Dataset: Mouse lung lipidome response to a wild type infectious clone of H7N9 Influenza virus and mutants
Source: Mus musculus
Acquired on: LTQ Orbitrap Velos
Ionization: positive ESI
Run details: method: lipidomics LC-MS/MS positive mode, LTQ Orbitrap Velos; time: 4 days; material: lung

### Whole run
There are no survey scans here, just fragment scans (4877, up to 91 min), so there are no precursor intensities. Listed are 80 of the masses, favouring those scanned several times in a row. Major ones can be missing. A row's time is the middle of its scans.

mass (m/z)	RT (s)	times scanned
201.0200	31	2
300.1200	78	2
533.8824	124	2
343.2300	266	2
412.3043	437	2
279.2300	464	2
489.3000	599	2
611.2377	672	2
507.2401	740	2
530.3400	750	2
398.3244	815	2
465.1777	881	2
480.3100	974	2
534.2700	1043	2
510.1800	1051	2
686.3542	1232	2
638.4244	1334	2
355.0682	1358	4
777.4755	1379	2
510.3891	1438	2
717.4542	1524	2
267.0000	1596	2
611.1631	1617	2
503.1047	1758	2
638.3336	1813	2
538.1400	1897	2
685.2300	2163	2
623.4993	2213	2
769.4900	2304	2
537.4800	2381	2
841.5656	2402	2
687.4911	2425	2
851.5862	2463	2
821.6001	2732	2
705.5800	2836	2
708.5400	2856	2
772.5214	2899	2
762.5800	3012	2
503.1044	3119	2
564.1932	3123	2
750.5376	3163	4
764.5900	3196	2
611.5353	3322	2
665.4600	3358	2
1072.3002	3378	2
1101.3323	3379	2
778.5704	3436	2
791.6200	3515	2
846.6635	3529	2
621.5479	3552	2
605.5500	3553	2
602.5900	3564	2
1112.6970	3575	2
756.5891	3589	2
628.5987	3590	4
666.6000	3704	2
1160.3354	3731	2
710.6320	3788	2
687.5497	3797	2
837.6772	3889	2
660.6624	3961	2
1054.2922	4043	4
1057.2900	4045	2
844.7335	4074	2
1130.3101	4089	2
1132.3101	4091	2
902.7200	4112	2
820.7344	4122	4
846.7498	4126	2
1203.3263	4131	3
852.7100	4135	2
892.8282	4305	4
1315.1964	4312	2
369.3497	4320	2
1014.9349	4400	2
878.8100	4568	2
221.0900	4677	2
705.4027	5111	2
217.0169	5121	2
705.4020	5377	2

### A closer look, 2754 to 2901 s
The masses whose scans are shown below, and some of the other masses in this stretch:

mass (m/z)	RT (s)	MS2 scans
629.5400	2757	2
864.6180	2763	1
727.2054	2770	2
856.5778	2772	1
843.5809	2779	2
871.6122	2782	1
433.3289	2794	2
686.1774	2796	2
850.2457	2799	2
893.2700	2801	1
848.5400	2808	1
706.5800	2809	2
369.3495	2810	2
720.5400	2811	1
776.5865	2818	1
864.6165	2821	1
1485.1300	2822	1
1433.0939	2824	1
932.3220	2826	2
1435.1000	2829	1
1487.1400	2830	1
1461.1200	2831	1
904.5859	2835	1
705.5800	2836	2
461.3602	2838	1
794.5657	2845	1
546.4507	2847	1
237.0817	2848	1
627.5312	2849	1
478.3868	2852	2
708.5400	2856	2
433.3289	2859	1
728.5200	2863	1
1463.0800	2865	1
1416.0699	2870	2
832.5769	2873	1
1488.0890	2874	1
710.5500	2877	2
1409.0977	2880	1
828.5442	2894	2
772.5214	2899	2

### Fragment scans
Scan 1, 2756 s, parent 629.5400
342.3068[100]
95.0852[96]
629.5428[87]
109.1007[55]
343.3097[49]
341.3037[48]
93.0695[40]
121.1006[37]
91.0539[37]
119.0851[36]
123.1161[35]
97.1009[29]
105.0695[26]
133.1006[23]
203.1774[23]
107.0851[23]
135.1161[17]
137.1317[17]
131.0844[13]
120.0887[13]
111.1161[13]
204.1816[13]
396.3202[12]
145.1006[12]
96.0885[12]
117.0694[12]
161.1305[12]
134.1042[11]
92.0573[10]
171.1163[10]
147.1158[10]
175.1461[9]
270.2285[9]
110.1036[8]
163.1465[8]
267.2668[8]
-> Low-mass fragments fit 171.1163 C13H15+, 147.1158 C11H15+, 145.1006 C11H13+, 137.1317 C10H17+, 135.1161 C10H15+, 133.1006 C10H13+, 131.0844 C10H11+, 123.1161 C9H15+, 121.1006 C9H13+, 119.0851 C9H11+, 117.0694 C9H9+, 111.1161 C8H15+, 109.1007 C8H13+, 107.0851 C8H11+, 105.0695 C8H9+, 97.1009 C7H13+, 95.0852 C7H11+, 93.0695 C7H9+, 91.0539 C7H7+. Possible markers: 91.0539 (benzyl or tropylium).

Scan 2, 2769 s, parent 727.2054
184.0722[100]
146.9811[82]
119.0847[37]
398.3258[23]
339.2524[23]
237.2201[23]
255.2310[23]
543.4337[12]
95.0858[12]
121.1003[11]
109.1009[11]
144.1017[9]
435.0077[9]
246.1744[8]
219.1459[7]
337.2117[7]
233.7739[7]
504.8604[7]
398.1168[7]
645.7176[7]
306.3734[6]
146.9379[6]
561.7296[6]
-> Low-mass fragments fit 144.1017 C7H14NO2+, 121.1003 C9H13+, 119.0847 C9H11+, 109.1009 C8H13+, 95.0858 C7H11+.

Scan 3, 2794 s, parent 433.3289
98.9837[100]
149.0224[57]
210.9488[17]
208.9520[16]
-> Tentative composition C27H45O4+. Much of the strong signal is not assigned to this ion.

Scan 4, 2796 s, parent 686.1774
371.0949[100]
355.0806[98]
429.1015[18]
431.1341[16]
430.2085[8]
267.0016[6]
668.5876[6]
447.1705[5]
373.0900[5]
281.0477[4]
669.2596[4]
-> Likely siloxane background ion. A better scan would help confirm this. Confidence 0.93.

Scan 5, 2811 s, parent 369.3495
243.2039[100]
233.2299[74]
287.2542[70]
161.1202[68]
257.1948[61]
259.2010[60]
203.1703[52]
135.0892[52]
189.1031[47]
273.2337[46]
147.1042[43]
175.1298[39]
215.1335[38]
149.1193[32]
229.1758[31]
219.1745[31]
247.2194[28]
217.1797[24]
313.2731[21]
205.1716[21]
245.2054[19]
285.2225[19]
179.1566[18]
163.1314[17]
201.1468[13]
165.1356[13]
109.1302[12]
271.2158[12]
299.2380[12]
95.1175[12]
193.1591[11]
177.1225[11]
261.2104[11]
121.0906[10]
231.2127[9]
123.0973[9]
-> The ion is C27H45+. A better scan would help confirm this. Much of the strong signal is not assigned to this ion.

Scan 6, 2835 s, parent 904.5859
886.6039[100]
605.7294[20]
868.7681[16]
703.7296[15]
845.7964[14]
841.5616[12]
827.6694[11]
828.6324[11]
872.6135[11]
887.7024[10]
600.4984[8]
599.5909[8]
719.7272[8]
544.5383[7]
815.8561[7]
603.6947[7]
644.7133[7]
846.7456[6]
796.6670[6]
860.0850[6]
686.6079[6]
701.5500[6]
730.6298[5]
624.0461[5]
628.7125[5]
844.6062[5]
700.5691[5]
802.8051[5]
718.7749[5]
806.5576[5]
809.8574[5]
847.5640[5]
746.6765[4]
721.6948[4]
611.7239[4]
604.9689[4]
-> Tentative composition C47H87NO13P+. Much of the strong signal is not assigned to this ion.

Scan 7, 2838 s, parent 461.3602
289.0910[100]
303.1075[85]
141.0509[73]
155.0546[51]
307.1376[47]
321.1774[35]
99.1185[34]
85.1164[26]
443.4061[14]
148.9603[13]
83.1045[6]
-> The ion is C29H49O4+. A better scan would help confirm this. Much of the strong signal is not assigned to this ion.

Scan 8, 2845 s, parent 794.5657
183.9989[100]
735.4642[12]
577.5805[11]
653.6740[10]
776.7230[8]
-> Tentative composition C45H81NO8P+.
Peak assignments:
- 183.9989 C3H7NO6P+

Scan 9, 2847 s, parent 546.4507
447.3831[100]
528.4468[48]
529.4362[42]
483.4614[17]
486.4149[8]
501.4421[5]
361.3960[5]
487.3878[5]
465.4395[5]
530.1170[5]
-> Tentative composition C34H60NO4+. A better scan would help confirm this.

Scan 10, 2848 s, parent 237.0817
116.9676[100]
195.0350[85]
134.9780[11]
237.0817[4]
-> Likely inorganic or metal-containing ion. Confidence 0.93.

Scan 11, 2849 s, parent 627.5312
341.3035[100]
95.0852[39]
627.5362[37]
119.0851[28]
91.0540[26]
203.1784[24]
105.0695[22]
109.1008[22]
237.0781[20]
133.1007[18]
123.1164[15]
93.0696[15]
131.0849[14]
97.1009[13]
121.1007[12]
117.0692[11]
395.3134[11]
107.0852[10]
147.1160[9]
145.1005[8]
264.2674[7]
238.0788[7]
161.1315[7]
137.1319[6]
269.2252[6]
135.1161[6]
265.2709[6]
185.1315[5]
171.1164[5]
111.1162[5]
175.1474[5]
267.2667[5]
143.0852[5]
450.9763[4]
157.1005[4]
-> Tentative composition C41H71O4+.
Peak assignments:
- 91.0540 C7H7+
- 93.0696 C7H9+
- 95.0852 C7H11+
- 97.1009 C7H13+
- 105.0695 C8H9+
- 107.0852 C8H11+
- 109.1008 C8H13+
- 111.1162 C8H15+
- 117.0692 C9H9+
- 119.0851 C9H11+
- 121.1007 C9H13+
- 123.1164 C9H15+
- 131.0849 C10H11+
- 133.1007 C10H13+
- 135.1161 C10H15+
- 137.1319 C10H17+
- 143.0852 C11H11+
- 145.1005 C11H13+
- 147.1160 C11H15+
- 157.1005 C12H13+
- 161.1315 C12H17+
- 171.1164 C13H15+
- 175.1474 C13H19+
- 185.1315 C14H17+
- 203.1784 C15H23+
- 267.2667 C18H35O+
- 269.2252 C20H29+
- 341.3035 C21H41O3+
- 395.3134 C24H43O4+
- 627.5362 C41H71O4+ (precursor)

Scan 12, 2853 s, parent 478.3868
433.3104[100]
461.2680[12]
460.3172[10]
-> Tentative composition C29H52NO4+. A better scan would help confirm this. Much of the strong signal is not assigned to this ion.

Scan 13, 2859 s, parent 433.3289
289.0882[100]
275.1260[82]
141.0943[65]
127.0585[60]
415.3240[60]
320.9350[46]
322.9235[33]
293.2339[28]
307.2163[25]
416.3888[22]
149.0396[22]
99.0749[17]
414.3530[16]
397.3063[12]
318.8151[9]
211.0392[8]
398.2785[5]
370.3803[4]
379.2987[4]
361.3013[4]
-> Tentative composition C27H45O4+. Much of the strong signal is not assigned to this ion.

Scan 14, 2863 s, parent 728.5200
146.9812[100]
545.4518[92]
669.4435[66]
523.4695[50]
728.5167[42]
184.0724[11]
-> Ion C38H76NNaO8P+, likely [M+Na]+ of C38H76NO8P; structure open. Confidence 0.90. Class: Glycerophospholipids.
Peak assignments:
- 146.9812 C2H5NaO4P+
- 545.4518 C33H62NaO4+ (loss of C5H14NO4P)
- 669.4435 C35H67NaO8P+ (loss of C3H9N)
- 728.5167 C38H76NNaO8P+ (precursor)

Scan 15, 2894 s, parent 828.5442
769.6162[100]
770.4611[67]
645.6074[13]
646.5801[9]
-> The ion is C46H80NNaO8P+. A better scan would help confirm this. Much of the strong signal is not assigned to this ion.

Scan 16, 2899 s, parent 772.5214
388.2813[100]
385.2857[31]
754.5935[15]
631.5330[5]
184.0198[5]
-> The ion is C45H75NO7P+. A better scan would help confirm this.

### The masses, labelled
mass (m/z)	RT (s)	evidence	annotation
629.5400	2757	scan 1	unassigned
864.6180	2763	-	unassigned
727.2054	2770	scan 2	unassigned
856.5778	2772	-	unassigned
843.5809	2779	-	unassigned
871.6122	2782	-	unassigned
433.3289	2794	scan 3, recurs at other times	tentatively C27H45O4+ (the spectrum may be mixed) (perhaps background, or a peak's tail)
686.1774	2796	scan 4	probably a siloxane background ion
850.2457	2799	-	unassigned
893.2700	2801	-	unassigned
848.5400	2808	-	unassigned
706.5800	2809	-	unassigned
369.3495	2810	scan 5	probably C27H45+ (the spectrum may be mixed)
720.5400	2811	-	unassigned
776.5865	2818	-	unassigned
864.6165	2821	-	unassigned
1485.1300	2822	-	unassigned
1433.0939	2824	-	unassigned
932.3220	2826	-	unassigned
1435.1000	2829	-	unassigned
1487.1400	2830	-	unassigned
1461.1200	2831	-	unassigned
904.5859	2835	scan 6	tentatively C47H87NO13P+ (the spectrum may be mixed)
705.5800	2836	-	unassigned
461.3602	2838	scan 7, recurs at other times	probably C29H49O4+ (the spectrum may be mixed) (perhaps background, or a peak's tail)
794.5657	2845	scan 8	tentatively C45H81NO8P+
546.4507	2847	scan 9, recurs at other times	tentatively C34H60NO4+ (perhaps background, or a peak's tail)
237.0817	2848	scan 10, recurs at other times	probably an inorganic or metal-containing ion (perhaps background, or a peak's tail)
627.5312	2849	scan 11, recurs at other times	tentatively C41H71O4+ (perhaps background, or a peak's tail)
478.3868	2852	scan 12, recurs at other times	tentatively C29H52NO4+ (the spectrum may be mixed) (perhaps background, or a peak's tail)
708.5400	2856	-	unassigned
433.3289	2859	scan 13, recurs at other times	tentatively C27H45O4+ (the spectrum may be mixed) (perhaps background, or a peak's tail)
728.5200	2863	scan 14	probably C38H76NO8P [M+Na]+
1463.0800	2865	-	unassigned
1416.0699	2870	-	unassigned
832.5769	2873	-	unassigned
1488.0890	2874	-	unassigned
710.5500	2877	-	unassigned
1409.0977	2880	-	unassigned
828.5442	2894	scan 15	probably C46H80NNaO8P+ (the spectrum may be mixed)
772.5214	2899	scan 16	probably C45H75NO7P+